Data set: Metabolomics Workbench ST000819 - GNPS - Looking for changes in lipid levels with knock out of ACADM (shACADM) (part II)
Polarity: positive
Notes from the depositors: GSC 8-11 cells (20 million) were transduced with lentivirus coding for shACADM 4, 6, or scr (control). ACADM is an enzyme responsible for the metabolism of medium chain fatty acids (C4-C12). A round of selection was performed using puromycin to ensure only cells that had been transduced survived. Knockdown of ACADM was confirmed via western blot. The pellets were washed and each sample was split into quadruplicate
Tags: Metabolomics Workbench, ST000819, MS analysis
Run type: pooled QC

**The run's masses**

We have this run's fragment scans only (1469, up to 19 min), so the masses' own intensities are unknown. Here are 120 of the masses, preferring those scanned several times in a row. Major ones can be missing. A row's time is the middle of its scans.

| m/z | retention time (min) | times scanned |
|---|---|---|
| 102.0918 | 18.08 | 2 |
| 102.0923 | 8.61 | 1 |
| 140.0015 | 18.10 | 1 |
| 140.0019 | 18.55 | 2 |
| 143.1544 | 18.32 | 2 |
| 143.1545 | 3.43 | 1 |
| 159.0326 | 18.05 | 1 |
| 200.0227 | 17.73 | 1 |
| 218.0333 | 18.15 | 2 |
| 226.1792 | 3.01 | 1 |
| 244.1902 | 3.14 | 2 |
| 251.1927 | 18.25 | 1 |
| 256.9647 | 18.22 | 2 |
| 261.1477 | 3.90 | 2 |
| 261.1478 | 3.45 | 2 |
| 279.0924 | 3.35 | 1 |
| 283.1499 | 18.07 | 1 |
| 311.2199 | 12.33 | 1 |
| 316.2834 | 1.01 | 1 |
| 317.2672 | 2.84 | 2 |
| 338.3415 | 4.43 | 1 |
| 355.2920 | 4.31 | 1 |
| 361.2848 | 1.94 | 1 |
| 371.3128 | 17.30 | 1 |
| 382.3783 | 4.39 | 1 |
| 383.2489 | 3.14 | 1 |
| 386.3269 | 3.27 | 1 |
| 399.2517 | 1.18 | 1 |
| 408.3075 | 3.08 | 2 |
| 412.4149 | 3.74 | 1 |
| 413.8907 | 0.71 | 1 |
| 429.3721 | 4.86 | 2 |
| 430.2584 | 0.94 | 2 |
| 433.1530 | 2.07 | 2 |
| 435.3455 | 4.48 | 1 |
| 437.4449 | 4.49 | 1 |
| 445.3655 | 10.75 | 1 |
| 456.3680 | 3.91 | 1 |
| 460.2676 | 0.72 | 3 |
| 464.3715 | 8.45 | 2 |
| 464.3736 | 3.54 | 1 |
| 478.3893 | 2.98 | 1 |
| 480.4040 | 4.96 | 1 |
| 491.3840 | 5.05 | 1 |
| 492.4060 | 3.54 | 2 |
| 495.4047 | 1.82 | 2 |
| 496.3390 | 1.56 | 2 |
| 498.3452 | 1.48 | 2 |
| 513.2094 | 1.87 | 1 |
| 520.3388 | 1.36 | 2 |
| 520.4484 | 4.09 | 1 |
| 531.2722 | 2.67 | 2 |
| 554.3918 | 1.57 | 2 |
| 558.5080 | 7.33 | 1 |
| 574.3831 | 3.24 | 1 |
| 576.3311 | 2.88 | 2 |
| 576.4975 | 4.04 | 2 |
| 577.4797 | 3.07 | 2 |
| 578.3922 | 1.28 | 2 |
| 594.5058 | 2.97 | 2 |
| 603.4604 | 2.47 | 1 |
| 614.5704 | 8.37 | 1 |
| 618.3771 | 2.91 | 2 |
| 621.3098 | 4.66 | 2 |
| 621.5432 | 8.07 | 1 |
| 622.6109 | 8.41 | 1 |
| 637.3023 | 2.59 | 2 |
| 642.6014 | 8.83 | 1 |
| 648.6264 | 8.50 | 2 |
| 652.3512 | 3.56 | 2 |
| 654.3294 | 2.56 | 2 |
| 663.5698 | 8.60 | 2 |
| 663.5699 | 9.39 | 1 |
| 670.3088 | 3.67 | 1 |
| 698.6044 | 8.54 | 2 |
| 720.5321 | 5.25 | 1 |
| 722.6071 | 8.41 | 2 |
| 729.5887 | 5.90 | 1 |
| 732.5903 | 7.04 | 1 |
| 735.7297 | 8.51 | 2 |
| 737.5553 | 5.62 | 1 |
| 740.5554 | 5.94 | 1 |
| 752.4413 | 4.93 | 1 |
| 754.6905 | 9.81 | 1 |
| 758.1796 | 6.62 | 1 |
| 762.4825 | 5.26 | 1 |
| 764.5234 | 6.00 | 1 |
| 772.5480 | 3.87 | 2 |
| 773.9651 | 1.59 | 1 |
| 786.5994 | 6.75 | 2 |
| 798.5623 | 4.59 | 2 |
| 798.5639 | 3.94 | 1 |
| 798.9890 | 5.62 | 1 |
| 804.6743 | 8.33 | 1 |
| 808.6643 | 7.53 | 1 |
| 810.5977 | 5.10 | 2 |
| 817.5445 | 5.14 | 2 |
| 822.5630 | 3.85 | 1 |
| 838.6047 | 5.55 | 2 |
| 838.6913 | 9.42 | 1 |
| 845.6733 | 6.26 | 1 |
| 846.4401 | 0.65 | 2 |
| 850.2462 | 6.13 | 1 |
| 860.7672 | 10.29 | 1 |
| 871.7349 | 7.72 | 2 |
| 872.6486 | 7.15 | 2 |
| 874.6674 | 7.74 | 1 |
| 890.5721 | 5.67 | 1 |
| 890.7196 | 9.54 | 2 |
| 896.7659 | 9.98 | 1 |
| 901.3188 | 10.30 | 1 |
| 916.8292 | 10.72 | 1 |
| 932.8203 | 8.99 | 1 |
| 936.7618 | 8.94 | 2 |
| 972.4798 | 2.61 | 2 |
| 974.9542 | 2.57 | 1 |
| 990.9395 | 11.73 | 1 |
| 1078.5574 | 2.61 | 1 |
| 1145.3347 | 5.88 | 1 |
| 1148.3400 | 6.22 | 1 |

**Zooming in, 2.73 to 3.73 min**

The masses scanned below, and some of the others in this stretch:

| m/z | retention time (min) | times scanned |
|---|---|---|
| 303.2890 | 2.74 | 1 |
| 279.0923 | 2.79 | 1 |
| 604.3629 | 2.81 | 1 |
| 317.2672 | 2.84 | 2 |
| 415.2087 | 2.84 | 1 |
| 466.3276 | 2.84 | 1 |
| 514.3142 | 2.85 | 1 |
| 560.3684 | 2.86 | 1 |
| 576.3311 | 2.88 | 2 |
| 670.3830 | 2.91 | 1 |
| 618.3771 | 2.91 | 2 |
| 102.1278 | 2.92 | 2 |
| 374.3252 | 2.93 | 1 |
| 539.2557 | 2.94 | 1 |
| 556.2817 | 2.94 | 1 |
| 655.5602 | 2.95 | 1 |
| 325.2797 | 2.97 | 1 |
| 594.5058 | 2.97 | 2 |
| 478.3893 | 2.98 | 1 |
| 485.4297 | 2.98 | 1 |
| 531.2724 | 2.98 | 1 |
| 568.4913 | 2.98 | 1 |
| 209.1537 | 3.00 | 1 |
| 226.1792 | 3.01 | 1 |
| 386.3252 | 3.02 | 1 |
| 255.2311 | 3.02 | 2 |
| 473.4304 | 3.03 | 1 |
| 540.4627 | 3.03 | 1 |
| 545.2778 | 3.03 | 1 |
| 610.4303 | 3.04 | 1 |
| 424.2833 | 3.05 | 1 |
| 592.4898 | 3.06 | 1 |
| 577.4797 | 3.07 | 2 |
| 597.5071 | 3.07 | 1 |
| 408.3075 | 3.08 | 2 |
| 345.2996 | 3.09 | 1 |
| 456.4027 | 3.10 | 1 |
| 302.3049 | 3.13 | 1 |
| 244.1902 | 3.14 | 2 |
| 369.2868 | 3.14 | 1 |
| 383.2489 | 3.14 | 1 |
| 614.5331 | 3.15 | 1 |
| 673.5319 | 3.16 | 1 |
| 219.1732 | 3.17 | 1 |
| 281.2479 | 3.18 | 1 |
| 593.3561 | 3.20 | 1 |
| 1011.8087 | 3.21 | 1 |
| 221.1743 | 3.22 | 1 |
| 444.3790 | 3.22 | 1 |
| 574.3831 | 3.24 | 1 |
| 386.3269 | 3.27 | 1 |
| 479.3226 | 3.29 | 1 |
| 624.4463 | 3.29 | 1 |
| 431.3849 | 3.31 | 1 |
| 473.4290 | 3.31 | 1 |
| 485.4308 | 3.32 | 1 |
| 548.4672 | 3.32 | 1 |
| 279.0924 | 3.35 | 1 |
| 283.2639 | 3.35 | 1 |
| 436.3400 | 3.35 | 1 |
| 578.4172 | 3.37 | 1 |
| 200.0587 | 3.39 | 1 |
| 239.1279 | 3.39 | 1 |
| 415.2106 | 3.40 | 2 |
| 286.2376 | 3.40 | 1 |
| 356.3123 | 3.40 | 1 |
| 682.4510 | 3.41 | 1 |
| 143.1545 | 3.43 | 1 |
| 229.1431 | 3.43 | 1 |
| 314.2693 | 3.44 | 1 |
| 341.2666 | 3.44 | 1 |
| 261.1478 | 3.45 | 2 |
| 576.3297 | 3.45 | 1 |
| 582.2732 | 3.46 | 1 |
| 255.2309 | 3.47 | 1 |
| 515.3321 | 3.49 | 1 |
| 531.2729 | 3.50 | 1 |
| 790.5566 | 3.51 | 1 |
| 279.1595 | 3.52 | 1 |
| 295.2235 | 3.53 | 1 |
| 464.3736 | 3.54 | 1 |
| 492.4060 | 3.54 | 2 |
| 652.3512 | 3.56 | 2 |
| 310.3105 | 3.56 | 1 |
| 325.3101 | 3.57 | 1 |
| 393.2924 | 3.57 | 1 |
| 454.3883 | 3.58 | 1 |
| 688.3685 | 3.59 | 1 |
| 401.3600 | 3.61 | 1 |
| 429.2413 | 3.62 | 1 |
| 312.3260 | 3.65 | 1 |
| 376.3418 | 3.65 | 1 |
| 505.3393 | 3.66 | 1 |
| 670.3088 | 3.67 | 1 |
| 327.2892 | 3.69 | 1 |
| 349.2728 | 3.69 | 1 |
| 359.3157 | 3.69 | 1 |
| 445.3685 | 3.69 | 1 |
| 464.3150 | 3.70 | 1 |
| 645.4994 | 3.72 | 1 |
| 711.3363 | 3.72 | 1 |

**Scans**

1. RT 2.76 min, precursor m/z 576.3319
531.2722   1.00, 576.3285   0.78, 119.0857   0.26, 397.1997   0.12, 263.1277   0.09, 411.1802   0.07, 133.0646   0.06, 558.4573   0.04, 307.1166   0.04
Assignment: By mass alone: 119.0857 C9H11+. Tentative formulas, best first: C35H46NO6+, score 0.16.

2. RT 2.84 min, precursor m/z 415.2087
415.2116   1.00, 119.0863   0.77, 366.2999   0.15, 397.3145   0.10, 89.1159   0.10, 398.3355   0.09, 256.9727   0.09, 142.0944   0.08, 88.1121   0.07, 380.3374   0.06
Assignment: Ion formula probably C22H32NaO6+.
Assigned peaks: m/z 119.0863 C9H11+; m/z 415.2116 precursor

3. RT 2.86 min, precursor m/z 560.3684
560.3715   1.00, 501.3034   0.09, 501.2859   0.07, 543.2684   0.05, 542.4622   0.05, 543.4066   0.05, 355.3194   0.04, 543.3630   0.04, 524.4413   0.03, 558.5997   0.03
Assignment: Not annotated.

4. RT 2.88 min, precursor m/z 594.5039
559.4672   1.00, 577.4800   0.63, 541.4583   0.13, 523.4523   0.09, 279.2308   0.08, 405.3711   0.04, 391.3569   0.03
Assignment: Ion C36H68NO5+, likely [M+NH4]+ of C36H64O5; structure open.

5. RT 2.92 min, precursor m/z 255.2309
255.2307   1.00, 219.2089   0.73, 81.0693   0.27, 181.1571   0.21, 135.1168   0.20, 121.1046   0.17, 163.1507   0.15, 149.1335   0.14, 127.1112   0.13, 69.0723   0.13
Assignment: Ion C16H31O2+, likely [M+H]+ of C16H30O2; structure open.

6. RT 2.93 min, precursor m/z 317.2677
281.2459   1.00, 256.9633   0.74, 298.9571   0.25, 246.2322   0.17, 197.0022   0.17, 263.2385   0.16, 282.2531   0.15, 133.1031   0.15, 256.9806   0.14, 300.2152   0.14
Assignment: Ion formula probably C18H37O4+.

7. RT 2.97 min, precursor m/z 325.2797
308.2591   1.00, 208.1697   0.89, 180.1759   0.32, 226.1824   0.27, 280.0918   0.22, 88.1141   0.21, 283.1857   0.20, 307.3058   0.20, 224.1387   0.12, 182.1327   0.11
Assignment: Not annotated.

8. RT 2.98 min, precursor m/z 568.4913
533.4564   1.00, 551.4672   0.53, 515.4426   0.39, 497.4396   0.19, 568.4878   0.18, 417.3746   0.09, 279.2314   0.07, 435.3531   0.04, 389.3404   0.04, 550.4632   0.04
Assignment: Mass differences fit NH3 to 551.4672, H2O + NH3 to 533.4564.

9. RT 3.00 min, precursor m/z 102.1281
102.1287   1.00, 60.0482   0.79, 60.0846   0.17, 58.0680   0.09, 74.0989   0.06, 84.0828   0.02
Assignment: Ion formula probably C6H16N+.

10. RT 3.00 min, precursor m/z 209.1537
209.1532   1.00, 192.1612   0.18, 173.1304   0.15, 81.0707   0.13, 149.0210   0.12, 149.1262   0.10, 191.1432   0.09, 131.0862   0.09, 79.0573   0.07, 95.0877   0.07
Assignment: Ion formula probably C13H21O2+.

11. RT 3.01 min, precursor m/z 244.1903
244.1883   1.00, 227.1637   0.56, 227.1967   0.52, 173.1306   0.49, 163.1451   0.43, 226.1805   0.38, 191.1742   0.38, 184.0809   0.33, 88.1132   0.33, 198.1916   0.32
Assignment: Mass differences fit NH3 to 227.1637, H2O to 226.1805.

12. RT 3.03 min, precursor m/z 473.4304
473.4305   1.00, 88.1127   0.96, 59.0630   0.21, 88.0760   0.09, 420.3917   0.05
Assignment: Ion formula probably C27H57N2O4+. This ion alone may not settle the call.
Assigned peaks: m/z 88.0760 C4H10NO+; m/z 88.1127 C5H14N+; m/z 473.4305 precursor

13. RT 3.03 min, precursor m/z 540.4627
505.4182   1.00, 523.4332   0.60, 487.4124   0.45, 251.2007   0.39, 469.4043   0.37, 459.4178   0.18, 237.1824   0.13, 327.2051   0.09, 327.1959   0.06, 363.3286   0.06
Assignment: Ion formula probably C32H62NO5+.
Assigned peaks: m/z 251.2007 C16H27O2+; m/z 459.4178 C31H55O2+; m/z 469.4043 C32H53O2+; m/z 487.4124 C32H55O3+ (2 H2O + NH3 lost); m/z 523.4332 C32H59O5+ (NH3 lost)

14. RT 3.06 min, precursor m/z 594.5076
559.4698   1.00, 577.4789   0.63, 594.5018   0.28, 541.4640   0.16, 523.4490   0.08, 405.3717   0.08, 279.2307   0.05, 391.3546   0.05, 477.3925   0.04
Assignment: Ion C36H68NO5+, likely [M+NH4]+ of C36H64O5; structure open.
Assigned peaks: m/z 279.2307 C18H31O2+; m/z 391.3546 C26H47O2+; m/z 405.3717 C27H49O2+ (C9H19NO3 lost); m/z 477.3925 C30H53O4+ (C6H15NO lost); m/z 523.4490 C36H59O2+; m/z 541.4640 C36H61O3+ (2 H2O + NH3 lost); m/z 559.4698 C36H63O4+ (H2O + NH3 lost)

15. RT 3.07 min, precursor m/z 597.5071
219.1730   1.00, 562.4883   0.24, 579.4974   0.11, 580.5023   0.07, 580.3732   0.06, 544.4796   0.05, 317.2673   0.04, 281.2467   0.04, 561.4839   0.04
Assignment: Composition C36H69O6+; not identified further. This ion alone may not settle the call.

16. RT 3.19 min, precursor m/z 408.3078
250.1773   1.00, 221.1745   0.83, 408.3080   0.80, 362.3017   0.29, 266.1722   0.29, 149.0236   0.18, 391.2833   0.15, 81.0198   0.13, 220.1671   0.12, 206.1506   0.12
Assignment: Mass differences fit NH3 to 391.2833, CH2O2 to 362.3017. Tentative formulas, best first: C22H43NNaO4+, score 0.09.

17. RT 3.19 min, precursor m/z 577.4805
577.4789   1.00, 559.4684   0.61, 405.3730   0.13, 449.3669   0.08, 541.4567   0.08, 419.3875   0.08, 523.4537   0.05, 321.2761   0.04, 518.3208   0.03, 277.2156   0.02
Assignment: Ion formula probably C36H65O5+. This spectrum alone may not be enough to confirm it.

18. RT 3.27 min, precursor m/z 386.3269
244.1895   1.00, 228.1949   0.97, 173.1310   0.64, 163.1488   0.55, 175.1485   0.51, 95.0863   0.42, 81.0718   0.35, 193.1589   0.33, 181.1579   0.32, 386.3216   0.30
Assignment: By mass alone: 163.1488 C12H19+, 95.0863 C7H11+.

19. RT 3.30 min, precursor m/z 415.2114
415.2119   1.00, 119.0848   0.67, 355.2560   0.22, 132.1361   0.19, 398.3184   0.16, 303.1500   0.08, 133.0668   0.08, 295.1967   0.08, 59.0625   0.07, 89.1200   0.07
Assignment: Ion formula probably C24H31O6+. A better scan would help confirm this.

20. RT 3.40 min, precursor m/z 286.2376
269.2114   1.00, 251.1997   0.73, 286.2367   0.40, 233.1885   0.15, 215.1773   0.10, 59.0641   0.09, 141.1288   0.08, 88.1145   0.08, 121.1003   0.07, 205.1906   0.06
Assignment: Mass differences fit NH3 to 269.2114. Tentative formulas, best first: C16H32NO3+, score 0.88. If right, neutral C16H31NO3, [M+H]+. Under C16H32NO3+: fragments: 269.2114 C16H29O3+, 251.1997 C16H27O2+, 121.1003 C9H13+.

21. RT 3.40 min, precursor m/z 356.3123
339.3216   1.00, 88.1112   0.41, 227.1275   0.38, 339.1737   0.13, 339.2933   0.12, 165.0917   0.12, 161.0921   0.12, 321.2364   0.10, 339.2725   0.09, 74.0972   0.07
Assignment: By mass alone: 88.1112 C5H14N+, 74.0972 C4H12N+.

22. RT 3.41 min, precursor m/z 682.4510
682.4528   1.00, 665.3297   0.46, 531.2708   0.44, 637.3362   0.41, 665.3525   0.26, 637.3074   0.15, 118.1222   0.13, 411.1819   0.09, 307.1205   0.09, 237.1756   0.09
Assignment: By mass alone: 118.1222 C6H16NO+.

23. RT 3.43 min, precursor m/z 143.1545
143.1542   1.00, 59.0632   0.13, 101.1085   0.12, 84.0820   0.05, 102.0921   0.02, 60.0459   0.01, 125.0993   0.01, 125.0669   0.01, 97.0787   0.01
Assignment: Ion formula probably C8H19N2+. This spectrum alone may not be enough to confirm it.

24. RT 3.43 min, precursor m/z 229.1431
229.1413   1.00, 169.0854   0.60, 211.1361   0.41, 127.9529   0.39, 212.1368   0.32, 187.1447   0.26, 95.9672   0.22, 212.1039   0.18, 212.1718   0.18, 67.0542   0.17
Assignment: By mass alone: 67.0542 C5H7+.

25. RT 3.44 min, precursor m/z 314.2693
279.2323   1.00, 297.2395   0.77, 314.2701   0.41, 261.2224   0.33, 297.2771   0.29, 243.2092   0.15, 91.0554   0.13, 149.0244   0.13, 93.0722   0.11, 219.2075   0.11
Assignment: Mass differences fit H2O + NH3 to 279.2323.

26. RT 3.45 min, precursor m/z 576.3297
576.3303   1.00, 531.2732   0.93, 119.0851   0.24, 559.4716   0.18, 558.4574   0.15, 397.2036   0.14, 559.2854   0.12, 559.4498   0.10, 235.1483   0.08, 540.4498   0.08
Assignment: Mass differences fit C2H7N to 531.2732. By mass alone: 119.0851 C9H11+.

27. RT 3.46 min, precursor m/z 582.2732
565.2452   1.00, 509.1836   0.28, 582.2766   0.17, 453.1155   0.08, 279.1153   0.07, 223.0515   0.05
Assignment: Ion formula probably C29H46NO7P2+.
Assigned peaks: m/z 223.0515 C11H12O3P+; m/z 509.1836 C25H35O7P2+ (C4H11N lost); m/z 565.2452 C29H43O7P2+ (NH3 lost); m/z 582.2766 precursor

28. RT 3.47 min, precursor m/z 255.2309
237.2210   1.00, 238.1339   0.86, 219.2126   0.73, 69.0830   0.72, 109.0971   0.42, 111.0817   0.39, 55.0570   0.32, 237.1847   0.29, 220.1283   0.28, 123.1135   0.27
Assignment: Composition C16H31O2+; not identified further.

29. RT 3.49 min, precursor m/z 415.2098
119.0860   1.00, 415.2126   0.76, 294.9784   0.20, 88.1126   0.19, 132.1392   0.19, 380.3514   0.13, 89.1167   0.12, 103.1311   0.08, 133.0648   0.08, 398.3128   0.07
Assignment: Ion formula probably C24H31O6+.
Assigned peaks: m/z 119.0860 C9H11+; m/z 133.0648 C9H9O+; m/z 415.2126 precursor
Structure candidates, most likely first: CCc1ccc(C2OC3COC(c4ccc(CC)cc4)OC3C(C(O)CO)O2)cc1 as [M+H]+ (0.20); Dimethyldibenzylidene sorbitol, Cc1ccc(C2OC3COC(c4ccc(C)c(C)c4)OC3C(C(O)CO)O2)cc1C as [M+H]+ (0.14); Schizandrin, COc1cc2c(c(OC)c1OC)-c1c(cc(OC)c(OC)c1OC)CC(C)(O)C(C)C2 as [M+H-H2O]+ (0.14); CCc1cccc(C2OC3COC(c4cccc(CC)c4)OC3C(C(O)CO)O2)c1 as [M+H]+ (0.04); not listed (0.48)

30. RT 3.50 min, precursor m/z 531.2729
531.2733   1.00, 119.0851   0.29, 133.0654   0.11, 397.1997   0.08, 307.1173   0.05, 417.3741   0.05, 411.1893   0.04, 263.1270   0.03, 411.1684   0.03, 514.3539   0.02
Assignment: By mass alone: 119.0851 C9H11+.

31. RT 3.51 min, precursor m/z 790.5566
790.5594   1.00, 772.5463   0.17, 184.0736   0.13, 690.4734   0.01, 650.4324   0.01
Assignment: Ion formula probably C42H81NO10P+. Likely class: Glycerophospholipids.
Assigned peaks: m/z 184.0736 C5H15NO4P+; m/z 690.4734 C36H69NO9P+ (C6H12O lost); m/z 772.5463 C42H79NO9P+ (H2O lost); m/z 790.5594 precursor

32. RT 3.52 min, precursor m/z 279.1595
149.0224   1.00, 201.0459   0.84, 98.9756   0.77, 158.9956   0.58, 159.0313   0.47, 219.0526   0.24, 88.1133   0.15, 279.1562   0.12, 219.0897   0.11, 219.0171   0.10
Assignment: Reads as calcium adduct ion (CaC10H27N2O4+).

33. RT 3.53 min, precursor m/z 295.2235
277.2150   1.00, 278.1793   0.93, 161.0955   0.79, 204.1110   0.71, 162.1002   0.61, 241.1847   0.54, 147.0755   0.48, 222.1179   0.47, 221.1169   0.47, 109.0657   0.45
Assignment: Mass differences fit H2O to 277.2150.

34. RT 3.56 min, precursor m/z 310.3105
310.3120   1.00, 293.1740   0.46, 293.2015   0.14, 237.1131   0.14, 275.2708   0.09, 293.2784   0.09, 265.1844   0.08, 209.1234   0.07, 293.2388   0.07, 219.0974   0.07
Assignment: Unknown.

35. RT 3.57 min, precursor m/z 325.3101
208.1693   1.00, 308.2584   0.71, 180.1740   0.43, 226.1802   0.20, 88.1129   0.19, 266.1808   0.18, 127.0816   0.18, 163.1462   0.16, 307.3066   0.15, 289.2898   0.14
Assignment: Mass differences fit 2 H2O to 289.2898. By mass alone: 88.1129 C5H14N+.

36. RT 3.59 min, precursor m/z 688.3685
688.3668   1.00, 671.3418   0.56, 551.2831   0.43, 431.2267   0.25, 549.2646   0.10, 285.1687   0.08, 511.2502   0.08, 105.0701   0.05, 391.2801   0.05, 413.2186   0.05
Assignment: Mass differences fit NH3 to 671.3418. By mass alone: 105.0701 C8H9+. Tentative formulas, best first: C41H49F3N3O3+, score 0.09.

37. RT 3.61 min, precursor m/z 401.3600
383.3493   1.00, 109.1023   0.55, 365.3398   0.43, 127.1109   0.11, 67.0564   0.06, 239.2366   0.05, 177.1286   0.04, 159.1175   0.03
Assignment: Mass differences fit H2O to 383.3493, 2 H2O to 365.3398.

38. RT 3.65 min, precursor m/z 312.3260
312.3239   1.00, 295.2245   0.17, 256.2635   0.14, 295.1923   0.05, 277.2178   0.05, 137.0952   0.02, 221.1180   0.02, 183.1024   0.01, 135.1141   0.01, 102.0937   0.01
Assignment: Mass differences fit C4H8 to 256.2635.

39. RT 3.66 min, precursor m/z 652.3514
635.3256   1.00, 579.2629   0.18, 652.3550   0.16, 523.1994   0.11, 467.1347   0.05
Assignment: Ion formula probably C34H56NO7P2+.
Assigned peaks: m/z 523.1994 C26H37O7P2+ (C8H19N lost); m/z 579.2629 C30H45O7P2+ (C4H11N lost); m/z 635.3256 C34H53O7P2+ (NH3 lost); m/z 652.3550 precursor

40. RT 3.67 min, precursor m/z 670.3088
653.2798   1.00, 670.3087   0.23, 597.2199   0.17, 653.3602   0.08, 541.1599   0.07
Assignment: Tentative formulas, best first: C50H40NO+, score 0.31.

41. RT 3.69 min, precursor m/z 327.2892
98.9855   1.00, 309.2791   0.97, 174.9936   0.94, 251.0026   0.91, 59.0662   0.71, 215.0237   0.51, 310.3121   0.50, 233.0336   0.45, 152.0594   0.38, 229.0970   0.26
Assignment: Mass differences fit H2O to 309.2791.

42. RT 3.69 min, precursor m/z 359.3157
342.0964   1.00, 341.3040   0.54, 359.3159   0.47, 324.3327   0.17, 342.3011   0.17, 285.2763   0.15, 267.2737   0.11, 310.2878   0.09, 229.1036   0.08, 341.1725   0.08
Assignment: Ion formula probably C21H43O4+.

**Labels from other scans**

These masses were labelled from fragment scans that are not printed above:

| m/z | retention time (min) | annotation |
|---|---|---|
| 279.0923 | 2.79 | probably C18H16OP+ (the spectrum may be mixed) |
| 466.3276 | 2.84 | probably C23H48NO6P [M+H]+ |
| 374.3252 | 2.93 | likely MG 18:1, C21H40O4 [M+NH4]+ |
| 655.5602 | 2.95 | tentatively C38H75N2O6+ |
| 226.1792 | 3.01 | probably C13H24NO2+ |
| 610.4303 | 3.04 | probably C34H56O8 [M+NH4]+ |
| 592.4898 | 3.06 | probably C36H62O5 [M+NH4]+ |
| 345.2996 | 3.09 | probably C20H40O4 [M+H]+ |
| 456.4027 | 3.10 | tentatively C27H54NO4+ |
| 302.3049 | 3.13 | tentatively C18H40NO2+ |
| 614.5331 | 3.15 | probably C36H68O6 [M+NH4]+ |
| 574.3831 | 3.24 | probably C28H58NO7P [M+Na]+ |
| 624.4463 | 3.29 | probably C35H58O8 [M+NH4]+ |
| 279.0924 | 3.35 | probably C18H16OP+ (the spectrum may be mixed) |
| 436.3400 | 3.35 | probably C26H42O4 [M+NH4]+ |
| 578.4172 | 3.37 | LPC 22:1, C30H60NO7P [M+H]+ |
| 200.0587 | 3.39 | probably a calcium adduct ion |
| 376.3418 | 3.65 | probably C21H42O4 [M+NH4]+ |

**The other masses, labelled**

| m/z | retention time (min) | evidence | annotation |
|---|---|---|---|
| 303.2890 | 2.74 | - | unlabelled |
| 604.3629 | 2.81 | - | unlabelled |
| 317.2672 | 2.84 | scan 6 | tentatively C18H37O4+ |
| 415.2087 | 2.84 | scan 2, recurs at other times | tentatively C22H32NaO6+ (perhaps background, or a peak's tail) |
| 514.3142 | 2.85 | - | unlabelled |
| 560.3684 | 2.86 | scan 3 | unlabelled |
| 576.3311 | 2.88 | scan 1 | unlabelled |
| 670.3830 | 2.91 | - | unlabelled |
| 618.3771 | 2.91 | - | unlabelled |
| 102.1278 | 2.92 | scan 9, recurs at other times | tentatively C6H16N+ (perhaps background, or a peak's tail) |
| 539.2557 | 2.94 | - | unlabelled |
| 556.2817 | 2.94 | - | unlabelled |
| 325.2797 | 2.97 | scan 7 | unlabelled |
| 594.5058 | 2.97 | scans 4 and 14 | probably C36H64O5 [M+NH4]+ |
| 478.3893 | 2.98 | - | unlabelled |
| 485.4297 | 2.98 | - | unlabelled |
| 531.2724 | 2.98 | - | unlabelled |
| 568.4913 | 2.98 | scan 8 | unlabelled |
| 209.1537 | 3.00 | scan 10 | tentatively C13H21O2+ |
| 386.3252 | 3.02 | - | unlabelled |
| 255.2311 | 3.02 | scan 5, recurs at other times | probably C16H30O2 [M+H]+ (perhaps background, or a peak's tail) |
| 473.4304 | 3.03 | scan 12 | tentatively C27H57N2O4+ |
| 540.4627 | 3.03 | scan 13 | tentatively C32H62NO5+ |
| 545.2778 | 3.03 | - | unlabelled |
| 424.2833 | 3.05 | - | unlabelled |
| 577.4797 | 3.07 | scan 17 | tentatively C36H65O5+ |
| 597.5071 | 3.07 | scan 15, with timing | probably [M+H]+ of the molecule that gives 614.5331 (C36H68O6) |
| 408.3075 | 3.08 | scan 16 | unlabelled |
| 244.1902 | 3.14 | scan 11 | unlabelled |
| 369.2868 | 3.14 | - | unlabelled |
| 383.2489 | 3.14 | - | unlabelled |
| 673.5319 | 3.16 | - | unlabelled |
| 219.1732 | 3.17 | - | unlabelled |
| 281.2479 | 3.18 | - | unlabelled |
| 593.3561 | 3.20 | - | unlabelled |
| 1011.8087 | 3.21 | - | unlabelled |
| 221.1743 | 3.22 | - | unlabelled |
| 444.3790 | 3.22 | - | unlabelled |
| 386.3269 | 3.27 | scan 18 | unlabelled |
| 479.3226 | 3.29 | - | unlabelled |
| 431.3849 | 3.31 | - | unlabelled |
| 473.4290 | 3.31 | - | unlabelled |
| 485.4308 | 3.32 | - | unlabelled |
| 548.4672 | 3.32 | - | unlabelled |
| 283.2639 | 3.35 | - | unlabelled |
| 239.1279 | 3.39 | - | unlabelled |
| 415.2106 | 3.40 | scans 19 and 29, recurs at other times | tentatively C24H31O6+ (perhaps background, or a peak's tail) |
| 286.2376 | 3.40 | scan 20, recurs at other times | unlabelled (perhaps background, or a peak's tail) |
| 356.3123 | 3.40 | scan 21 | unlabelled |
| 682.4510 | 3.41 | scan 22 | unlabelled |
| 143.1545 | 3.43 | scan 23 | tentatively C8H19N2+ |
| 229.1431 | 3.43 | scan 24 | unlabelled |
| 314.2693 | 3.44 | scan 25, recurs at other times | unlabelled (perhaps background, or a peak's tail) |
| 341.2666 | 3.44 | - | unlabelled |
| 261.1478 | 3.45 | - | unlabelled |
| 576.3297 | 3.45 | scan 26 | unlabelled |
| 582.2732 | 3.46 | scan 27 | tentatively C29H46NO7P2+ |
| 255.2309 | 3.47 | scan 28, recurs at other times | probably C16H31O2+ (perhaps background, or a peak's tail) |
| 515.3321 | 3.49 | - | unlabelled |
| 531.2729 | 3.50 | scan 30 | unlabelled |
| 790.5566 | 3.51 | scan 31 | tentatively C42H81NO10P+ |
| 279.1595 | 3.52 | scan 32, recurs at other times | probably a calcium adduct ion (perhaps background, or a peak's tail) |
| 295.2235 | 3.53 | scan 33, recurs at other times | unlabelled (perhaps background, or a peak's tail) |
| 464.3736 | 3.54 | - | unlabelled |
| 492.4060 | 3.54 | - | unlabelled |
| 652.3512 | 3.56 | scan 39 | tentatively C34H56NO7P2+ |
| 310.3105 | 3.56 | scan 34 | unlabelled |
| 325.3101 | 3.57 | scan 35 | unlabelled |
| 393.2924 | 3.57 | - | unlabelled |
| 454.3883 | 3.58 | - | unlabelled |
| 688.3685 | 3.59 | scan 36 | unlabelled |
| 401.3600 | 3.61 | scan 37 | unlabelled |
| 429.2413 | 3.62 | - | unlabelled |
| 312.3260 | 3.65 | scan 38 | unlabelled |
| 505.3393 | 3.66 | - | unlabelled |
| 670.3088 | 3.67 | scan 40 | unlabelled |
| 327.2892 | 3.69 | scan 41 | unlabelled |
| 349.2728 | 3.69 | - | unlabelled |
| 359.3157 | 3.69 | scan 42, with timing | probably [M+H]+ of the molecule that gives 376.3418 (C21H42O4) |
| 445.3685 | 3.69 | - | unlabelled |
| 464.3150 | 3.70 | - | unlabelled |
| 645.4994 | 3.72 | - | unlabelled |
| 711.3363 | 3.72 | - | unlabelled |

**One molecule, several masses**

- At 3.15 min, 2 masses probably come from one molecule, C36H68O6: 614.5331 [M+NH4]+ and 597.5071 [M+H]+.
- At 3.65 min, 2 masses probably come from one molecule, C21H42O4: 376.3418 [M+NH4]+ and 359.3157 [M+H]+.